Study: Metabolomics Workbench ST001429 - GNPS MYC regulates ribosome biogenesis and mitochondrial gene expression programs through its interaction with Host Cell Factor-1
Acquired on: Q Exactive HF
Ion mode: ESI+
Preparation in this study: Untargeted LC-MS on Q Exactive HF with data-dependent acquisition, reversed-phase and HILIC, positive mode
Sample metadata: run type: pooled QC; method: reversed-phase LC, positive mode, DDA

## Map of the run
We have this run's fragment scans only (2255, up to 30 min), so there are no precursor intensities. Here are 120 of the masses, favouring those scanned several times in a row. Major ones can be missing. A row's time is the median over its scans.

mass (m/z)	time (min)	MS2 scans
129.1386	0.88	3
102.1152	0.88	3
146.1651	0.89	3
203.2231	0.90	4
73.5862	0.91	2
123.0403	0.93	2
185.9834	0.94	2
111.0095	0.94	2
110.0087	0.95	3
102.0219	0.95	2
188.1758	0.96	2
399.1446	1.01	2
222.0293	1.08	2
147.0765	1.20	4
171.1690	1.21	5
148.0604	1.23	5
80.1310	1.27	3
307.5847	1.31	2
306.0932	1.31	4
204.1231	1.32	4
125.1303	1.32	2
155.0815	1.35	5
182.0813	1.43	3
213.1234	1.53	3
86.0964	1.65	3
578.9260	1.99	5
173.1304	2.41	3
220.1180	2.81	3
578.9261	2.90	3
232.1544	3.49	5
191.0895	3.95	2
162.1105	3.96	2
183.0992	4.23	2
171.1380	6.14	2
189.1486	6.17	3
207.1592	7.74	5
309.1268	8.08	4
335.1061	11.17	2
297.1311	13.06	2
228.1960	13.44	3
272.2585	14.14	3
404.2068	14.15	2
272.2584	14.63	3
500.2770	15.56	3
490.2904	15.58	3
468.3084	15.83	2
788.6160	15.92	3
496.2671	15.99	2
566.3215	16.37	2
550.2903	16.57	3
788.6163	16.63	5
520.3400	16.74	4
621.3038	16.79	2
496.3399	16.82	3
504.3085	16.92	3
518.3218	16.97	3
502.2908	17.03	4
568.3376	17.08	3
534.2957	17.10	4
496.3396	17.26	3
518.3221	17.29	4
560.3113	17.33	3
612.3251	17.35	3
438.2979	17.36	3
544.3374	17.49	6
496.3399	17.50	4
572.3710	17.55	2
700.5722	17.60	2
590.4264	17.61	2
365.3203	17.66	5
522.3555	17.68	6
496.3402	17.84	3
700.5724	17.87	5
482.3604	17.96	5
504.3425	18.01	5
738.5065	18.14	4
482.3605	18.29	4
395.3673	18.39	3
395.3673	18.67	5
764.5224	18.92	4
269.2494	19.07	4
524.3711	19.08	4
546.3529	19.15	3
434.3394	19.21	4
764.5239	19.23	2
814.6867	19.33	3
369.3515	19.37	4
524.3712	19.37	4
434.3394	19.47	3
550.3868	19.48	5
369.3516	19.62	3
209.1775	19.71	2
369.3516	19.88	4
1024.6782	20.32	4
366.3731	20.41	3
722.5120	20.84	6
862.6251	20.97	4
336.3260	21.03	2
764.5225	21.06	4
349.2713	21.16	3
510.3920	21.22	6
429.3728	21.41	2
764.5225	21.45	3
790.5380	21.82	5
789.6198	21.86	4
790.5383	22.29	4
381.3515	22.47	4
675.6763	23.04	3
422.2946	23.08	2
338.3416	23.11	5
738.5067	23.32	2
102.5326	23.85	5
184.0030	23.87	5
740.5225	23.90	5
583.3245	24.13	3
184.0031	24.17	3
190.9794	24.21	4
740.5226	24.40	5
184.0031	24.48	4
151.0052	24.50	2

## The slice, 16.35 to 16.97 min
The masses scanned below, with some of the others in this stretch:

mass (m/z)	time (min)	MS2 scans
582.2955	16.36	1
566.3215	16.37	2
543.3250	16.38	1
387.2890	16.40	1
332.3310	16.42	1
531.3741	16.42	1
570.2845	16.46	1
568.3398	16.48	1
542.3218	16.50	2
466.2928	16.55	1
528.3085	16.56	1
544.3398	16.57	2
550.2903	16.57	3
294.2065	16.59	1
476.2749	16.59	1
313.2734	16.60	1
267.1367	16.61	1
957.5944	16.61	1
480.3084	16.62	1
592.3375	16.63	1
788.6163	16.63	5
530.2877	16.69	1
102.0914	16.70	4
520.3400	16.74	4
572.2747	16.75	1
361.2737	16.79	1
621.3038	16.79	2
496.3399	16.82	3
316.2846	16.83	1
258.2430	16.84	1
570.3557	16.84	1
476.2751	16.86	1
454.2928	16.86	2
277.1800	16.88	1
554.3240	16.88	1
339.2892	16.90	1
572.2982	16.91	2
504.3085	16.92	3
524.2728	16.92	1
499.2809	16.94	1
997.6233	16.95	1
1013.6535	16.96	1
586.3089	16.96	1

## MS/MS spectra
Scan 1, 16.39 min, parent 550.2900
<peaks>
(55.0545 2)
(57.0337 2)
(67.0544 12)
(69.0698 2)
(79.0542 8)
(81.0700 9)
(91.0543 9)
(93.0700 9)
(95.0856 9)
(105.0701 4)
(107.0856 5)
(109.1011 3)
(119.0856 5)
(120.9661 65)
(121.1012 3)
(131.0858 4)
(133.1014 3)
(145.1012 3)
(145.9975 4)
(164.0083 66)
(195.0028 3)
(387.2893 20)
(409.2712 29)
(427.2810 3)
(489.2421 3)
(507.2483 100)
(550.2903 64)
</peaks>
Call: Likely the lipid LPE 22:5 (C27H46NO7P, [M+Na]+).
Annotated peaks:
- 550.2903: C27H46NNaO7P+ (precursor)
- 507.2483: C25H41NaO7P+
- 409.2712: C25H38NaO3+
- 387.2893: C25H39O3+
- 164.0083: C2H8NNaO4P+
- 145.9975: C2H6NNaO3P+
- 119.0856: C9H11+
- 107.0856: C8H11+
- 105.0701: C8H9+
- 95.0856: C7H11+
- 93.0700: C7H9+
- 91.0543: C7H7+
- 81.0700: C6H9+
- 79.0542: C6H7+
- 67.0544: C5H7+

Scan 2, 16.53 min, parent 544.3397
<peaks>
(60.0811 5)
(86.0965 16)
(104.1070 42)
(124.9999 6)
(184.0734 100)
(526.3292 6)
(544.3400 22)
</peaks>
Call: LPC 20:4, C28H50NO7P, [M+H]+; lysophosphatidylcholine by its class-specific fragments.
Annotated peaks:
- 544.3400: C28H51NO7P+ (precursor)
- 526.3292: C28H49NO6P+
- 184.0734: C5H15NO4P+
- 124.9999: C2H6O4P+
- 104.1070: C5H14NO+
- 86.0965: C5H12N+
- 60.0811: C3H10N+

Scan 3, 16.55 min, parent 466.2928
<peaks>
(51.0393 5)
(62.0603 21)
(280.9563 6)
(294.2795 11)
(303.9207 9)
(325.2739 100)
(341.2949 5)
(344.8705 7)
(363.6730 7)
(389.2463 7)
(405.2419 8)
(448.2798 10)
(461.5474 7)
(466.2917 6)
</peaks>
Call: Lipid: LPE 17:1 (C22H44NO7P, [M+H]+).
Annotated peaks:
- 466.2917: C22H45NO7P+ (precursor)
- 389.2463: C20H38O5P+
- 325.2739: C20H37O3+
- 294.2795: C19H36NO+
- 62.0603: C2H8NO+

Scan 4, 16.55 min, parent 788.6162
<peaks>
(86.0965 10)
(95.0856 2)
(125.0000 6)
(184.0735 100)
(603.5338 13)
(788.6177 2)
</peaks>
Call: [M+H]+ of PC 36:1, C44H86NO8P (rule-based lipid annotation).
Annotated peaks:
- 788.6177: C44H87NO8P+ (precursor)
- 603.5338: C39H71O4+
- 184.0735: C5H15NO4P+
- 125.0000: C2H6O4P+
- 86.0965: C5H12N+

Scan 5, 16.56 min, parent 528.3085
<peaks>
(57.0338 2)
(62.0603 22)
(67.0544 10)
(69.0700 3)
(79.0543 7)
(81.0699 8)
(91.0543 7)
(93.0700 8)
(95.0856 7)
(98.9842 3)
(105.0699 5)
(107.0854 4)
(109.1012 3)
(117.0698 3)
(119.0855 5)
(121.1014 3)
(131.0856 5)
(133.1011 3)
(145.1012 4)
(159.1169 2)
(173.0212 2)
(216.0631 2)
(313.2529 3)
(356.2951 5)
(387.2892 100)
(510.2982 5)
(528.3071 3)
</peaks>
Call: Elutes with scan 1, and together they fit one molecule, C27H46NO7P, as [M+Na]+ there and [M+H]+ here. Level 3: LPE 22:5 | C27H46NO7P | [M+H]+. The chain is known only by its carbons and double bonds.
Annotated peaks:
- 528.3071: C27H47NO7P+ (precursor)
- 510.2982: C27H45NO6P+
- 387.2892: C25H39O3+
- 356.2951: C24H38NO+
- 131.0856: C10H11+
- 119.0855: C9H11+
- 107.0854: C8H11+
- 105.0699: C8H9+
- 95.0856: C7H11+
- 93.0700: C7H9+
- 91.0543: C7H7+
- 81.0699: C6H9+
- 79.0543: C6H7+
- 67.0544: C5H7+
- 62.0603: C2H8NO+

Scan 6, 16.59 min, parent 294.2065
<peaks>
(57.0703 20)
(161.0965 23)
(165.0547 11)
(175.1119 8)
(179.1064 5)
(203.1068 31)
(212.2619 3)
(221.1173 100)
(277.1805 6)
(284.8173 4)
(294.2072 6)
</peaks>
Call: Composition C17H28NO3+; not identified further. Likely class: Benzene and substituted derivatives.
Annotated peaks:
- 294.2072: C17H28NO3+ (precursor)
- 277.1805: C17H25O3+
- 221.1173: C13H17O3+
- 179.1064: C11H15O2+
- 175.1119: C12H15O+
- 165.0547: C9H9O3+
- 161.0965: C11H13O+
- 57.0703: C4H9+

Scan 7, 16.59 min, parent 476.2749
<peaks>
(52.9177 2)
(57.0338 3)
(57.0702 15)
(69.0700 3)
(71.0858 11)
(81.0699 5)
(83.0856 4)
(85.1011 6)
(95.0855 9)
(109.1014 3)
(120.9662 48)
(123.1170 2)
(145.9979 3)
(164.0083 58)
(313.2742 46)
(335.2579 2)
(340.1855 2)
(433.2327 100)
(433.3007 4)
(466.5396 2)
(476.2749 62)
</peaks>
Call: C21H44NNaO7P+; most likely C21H44NO7P as [M+Na]+. No structure assigned. Likely class: Glycerophospholipids.
Annotated peaks:
- 476.2749: C21H44NNaO7P+ (precursor)
- 433.2327: C19H39NaO7P+
- 313.2742: C19H37O3+
- 164.0083: C2H8NNaO4P+
- 95.0855: C7H11+
- 85.1011: C6H13+
- 83.0856: C6H11+
- 81.0699: C6H9+
- 71.0858: C5H11+
- 57.0702: C4H9+

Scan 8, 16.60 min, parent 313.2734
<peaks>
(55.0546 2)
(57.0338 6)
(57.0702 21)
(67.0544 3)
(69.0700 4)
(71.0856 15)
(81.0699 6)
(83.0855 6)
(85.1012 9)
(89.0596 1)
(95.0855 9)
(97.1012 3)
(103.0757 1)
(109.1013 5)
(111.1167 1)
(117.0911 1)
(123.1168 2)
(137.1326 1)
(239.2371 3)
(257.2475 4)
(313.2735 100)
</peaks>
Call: Composition C19H37O3+; not identified further. Likely class: Glycerolipids.
Annotated peaks:
- 313.2735: C19H37O3+ (precursor)
- 257.2475: C16H33O2+
- 239.2371: C16H31O+
- 137.1326: C10H17+
- 123.1168: C9H15+
- 109.1013: C8H13+
- 103.0757: C5H11O2+
- 97.1012: C7H13+
- 95.0855: C7H11+
- 85.1012: C6H13+
- 83.0855: C6H11+
- 81.0699: C6H9+
- 71.0856: C5H11+
- 69.0700: C5H9+
- 67.0544: C5H7+
- 57.0702: C4H9+
- 57.0338: C3H5O+
- 55.0546: C4H7+

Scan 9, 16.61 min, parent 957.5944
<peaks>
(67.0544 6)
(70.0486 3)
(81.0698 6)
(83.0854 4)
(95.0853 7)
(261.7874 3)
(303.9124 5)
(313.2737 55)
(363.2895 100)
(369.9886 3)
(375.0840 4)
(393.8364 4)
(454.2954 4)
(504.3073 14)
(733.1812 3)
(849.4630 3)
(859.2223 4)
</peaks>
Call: By mass alone: 95.0853 C7H11+, 81.0698 C6H9+, 67.0544 C5H7+. No formula scored well. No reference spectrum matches.

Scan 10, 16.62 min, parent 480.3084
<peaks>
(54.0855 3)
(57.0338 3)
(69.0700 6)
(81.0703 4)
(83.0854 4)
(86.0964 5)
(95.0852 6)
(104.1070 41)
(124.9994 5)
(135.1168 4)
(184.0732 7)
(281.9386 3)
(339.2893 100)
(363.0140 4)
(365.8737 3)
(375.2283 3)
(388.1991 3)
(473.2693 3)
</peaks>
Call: Composition C23H47NO7P+; not identified further. Likely class: Glycerophospholipids.
Annotated peaks:
- 339.2893: C21H39O3+
- 184.0732: C5H15NO4P+
- 135.1168: C10H15+
- 124.9994: C2H6O4P+
- 104.1070: C5H14NO+
- 95.0852: C7H11+
- 86.0964: C5H12N+
- 83.0854: C6H11+
- 69.0700: C5H9+

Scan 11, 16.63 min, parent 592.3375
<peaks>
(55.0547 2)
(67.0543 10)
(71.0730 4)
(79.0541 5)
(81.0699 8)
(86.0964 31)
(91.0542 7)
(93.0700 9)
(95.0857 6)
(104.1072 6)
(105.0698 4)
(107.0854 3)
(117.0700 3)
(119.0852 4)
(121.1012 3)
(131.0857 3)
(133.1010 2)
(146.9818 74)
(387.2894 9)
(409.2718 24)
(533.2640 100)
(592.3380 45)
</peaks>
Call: Likely the lipid LPC 22:5 (C30H52NO7P, [M+Na]+).
Annotated peaks:
- 592.3380: C30H52NNaO7P+ (precursor)
- 533.2640: C27H43NaO7P+
- 387.2894: C25H39O3+
- 146.9818: C2H5NaO4P+
- 105.0698: C8H9+
- 104.1072: C5H14NO+
- 95.0857: C7H11+
- 93.0700: C7H9+
- 91.0542: C7H7+
- 86.0964: C5H12N+
- 81.0699: C6H9+
- 79.0541: C6H7+
- 67.0543: C5H7+

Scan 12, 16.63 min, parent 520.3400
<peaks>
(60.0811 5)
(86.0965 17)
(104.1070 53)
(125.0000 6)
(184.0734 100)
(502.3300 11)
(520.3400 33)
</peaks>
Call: Fragments are those of a lysophosphatidylcholine. Mass fits LPC 18:2, C26H50NO7P, as [M+H]+.
Annotated peaks:
- 520.3400: C26H51NO7P+ (precursor)
- 502.3300: C26H49NO6P+
- 184.0734: C5H15NO4P+
- 125.0000: C2H6O4P+
- 104.1070: C5H14NO+
- 86.0965: C5H12N+
- 60.0811: C3H10N+

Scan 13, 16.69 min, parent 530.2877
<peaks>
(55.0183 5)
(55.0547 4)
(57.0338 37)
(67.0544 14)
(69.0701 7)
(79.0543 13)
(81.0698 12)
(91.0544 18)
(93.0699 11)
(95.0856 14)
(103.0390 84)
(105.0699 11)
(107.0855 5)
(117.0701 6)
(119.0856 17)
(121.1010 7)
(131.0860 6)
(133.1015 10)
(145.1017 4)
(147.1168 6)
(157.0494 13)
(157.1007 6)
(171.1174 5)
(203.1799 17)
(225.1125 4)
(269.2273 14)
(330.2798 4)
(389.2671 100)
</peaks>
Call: Composition C26H45NO8P+; not identified further. Likely class: Glycerophospholipids.
Annotated peaks:
- 269.2273: C20H29+
- 225.1125: C12H17O4+
- 203.1799: C15H23+
- 171.1174: C13H15+
- 157.1007: C12H13+
- 157.0494: C7H9O4+
- 147.1168: C11H15+
- 145.1017: C11H13+
- 133.1015: C10H13+
- 131.0860: C10H11+
- 121.1010: C9H13+
- 119.0856: C9H11+
- 117.0701: C9H9+
- 107.0855: C8H11+
- 105.0699: C8H9+
- 103.0390: C4H7O3+
- 95.0856: C7H11+
- 93.0699: C7H9+
- 91.0544: C7H7+
- 81.0698: C6H9+
- 79.0543: C6H7+
- 69.0701: C5H9+
- 67.0544: C5H7+
- 57.0338: C3H5O+
- 55.0183: C3H3O+

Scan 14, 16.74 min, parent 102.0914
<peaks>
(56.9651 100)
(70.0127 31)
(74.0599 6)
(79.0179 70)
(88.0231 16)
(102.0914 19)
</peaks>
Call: Best ion formula, uncertain: C5H12NO+. This spectrum alone may not be enough to confirm it. Much of the strong signal is not assigned to this ion.

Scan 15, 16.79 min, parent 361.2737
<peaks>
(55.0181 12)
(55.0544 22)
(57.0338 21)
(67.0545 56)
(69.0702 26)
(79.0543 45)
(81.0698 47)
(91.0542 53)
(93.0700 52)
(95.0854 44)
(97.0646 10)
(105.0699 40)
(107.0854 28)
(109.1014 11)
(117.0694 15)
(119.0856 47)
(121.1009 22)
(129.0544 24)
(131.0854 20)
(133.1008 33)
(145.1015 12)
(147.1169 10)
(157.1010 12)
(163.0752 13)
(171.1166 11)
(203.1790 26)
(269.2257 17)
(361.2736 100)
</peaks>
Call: Composition C23H37O3+; not identified further.
Annotated peaks:
- 361.2736: C23H37O3+ (precursor)
- 269.2257: C20H29+
- 203.1790: C15H23+
- 171.1166: C13H15+
- 163.0752: C10H11O2+
- 157.1010: C12H13+
- 147.1169: C11H15+
- 145.1015: C11H13+
- 133.1008: C10H13+
- 131.0854: C10H11+
- 129.0544: C6H9O3+
- 121.1009: C9H13+
- 119.0856: C9H11+
- 117.0694: C9H9+
- 109.1014: C8H13+
- 107.0854: C8H11+
- 105.0699: C8H9+
- 97.0646: C6H9O+
- 95.0854: C7H11+
- 93.0700: C7H9+
- 91.0542: C7H7+
- 81.0698: C6H9+
- 79.0543: C6H7+
- 69.0702: C5H9+
- 67.0545: C5H7+
- 57.0338: C3H5O+
- 55.0544: C4H7+
- 55.0181: C3H3O+

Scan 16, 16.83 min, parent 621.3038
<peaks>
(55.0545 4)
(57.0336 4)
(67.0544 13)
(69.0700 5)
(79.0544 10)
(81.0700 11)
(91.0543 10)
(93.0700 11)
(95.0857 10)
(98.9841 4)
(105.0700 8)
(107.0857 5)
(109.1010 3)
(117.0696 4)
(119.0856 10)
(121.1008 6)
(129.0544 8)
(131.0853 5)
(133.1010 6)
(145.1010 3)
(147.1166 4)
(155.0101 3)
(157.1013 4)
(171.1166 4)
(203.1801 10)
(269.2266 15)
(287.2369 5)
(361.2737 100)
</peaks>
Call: Tentatively the lipid LPI 20:4 (C29H49O12P, [M+H]+).
Annotated peaks:
- 361.2737: C23H37O3+
- 287.2369: C20H31O+
- 269.2266: C20H29+
- 203.1801: C15H23+
- 171.1166: C13H15+
- 133.1010: C10H13+
- 131.0853: C10H11+
- 129.0544: C6H9O3+
- 121.1008: C9H13+
- 119.0856: C9H11+
- 117.0696: C9H9+
- 107.0857: C8H11+
- 105.0700: C8H9+
- 98.9841: H4O4P+
- 95.0857: C7H11+
- 93.0700: C7H9+
- 91.0543: C7H7+
- 81.0700: C6H9+
- 79.0544: C6H7+
- 69.0700: C5H9+
- 67.0544: C5H7+

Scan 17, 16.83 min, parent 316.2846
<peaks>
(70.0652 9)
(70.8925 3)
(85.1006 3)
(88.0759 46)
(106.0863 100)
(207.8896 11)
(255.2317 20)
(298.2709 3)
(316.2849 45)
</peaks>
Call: C18H38NO3+; most likely C18H37NO3 as [M+H]+. No structure assigned. Likely class: Fatty Acyls.
Possible structures for C18H37NO3 [M+H]+ (probability):
- N,N-bis(2-hydroxyethyl)tetradecanamide, CCCCCCCCCCCCCC(=O)N(CCO)CCO (51%)
- not listed (49%)
Annotated peaks:
- 316.2849: C18H38NO3+ (precursor)
- 255.2317: C16H31O2+
- 106.0863: C4H12NO2+
- 88.0759: C4H10NO+
- 70.0652: C4H8N+

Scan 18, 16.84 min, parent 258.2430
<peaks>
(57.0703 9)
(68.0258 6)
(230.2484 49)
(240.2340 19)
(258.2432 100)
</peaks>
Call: C15H32NO2+; most likely C15H31NO2 as [M+H]+. No structure assigned.
Possible structures for C15H31NO2 [M+H]+ (probability):
- tradecamide, CN(C)C(=O)CCCCCCCCCCCCO (22%)
- 11-(butylamino)undecanoic acid, CCCCNCCCCCCCCCCC(=O)O (8%)
- not listed (70%)
Annotated peaks:
- 258.2432: C15H32NO2+ (precursor)
- 230.2484: C14H32NO+
- 57.0703: C4H9+

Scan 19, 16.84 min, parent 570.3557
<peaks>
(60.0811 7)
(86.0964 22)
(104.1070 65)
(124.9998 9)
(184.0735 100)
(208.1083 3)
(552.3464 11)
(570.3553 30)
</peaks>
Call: lysophosphatidylcholine; LPC 22:5; C30H52NO7P; [M+H]+. The chain is known only by its carbons and double bonds.
Annotated peaks:
- 570.3553: C30H53NO7P+ (precursor)
- 552.3464: C30H51NO6P+
- 184.0735: C5H15NO4P+
- 124.9998: C2H6O4P+
- 104.1070: C5H14NO+
- 86.0964: C5H12N+
- 60.0811: C3H10N+

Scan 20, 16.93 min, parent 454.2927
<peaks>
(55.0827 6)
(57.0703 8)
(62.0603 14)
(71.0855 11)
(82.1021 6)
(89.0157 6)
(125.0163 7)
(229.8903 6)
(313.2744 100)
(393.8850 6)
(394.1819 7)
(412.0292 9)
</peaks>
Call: [M+H]+ of LPE 16:0, C21H44NO7P (rule-based lipid annotation).
Annotated peaks:
- 313.2744: C19H37O3+
- 71.0855: C5H11+
- 62.0603: C2H8NO+
- 57.0703: C4H9+

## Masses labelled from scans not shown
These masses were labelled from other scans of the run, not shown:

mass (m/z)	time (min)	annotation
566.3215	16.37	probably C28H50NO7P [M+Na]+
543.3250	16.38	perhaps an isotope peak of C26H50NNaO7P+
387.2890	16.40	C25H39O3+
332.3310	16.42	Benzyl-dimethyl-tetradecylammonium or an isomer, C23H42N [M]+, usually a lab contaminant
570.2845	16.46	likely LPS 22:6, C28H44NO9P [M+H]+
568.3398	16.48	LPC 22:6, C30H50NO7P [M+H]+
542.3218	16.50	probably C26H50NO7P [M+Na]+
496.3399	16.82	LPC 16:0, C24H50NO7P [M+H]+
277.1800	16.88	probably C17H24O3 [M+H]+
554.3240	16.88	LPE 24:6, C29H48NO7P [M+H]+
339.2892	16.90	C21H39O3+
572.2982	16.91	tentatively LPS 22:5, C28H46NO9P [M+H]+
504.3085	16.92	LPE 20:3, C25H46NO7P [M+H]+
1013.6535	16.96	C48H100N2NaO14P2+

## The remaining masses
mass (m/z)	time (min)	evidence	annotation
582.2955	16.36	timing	probably [M+K]+ of the molecule that gives 566.3215 (C28H50NO7P)
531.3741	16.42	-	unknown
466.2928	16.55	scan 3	LPE 17:1, C22H44NO7P [M+H]+
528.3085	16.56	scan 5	LPE 22:5, C27H46NO7P [M+H]+
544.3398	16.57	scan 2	LPC 20:4, C28H50NO7P [M+H]+
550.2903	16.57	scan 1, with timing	probably [M+Na]+ of the molecule that gives 528.3085 (LPE 22:5)
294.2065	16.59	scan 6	C17H28NO3+
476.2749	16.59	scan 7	probably C21H44NO7P [M+Na]+
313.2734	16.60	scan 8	C19H37O3+
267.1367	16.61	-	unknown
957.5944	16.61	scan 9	unknown
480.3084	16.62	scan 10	C23H47NO7P+
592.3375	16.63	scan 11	likely LPC 22:5, C30H52NO7P [M+Na]+
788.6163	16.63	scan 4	PC 36:1, C44H86NO8P [M+H]+
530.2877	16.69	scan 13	C26H45NO8P+
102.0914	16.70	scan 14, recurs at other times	tentatively C5H12NO+ (the spectrum may be mixed) (perhaps background, or a peak's tail)
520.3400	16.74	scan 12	LPC 18:2, C26H50NO7P [M+H]+
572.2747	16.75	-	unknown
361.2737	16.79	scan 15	C23H37O3+
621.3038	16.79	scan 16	tentatively LPI 20:4, C29H49O12P [M+H]+
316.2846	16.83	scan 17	probably C18H37NO3 [M+H]+
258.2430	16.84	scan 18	probably C15H31NO2 [M+H]+
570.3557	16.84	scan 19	LPC 22:5, C30H52NO7P [M+H]+
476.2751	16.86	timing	probably [M+Na]+ of the molecule that gives 454.2928 (LPE 16:0)
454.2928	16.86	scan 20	LPE 16:0, C21H44NO7P [M+H]+
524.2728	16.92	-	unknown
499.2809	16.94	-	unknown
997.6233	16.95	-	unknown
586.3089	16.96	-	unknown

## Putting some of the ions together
- At 16.37 min, 2 masses probably come from one molecule, C28H50NO7P: 566.3215 [M+Na]+ and 582.2955 [M+K]+.
- At 16.56 min, 2 masses probably come from one molecule, LPE 22:5 (C27H46NO7P): 528.3085 [M+H]+ and 550.2903 [M+Na]+.
- At 16.86 min, 2 masses probably come from one molecule, LPE 16:0 (C21H44NO7P): 454.2928 [M+H]+ and 476.2751 [M+Na]+.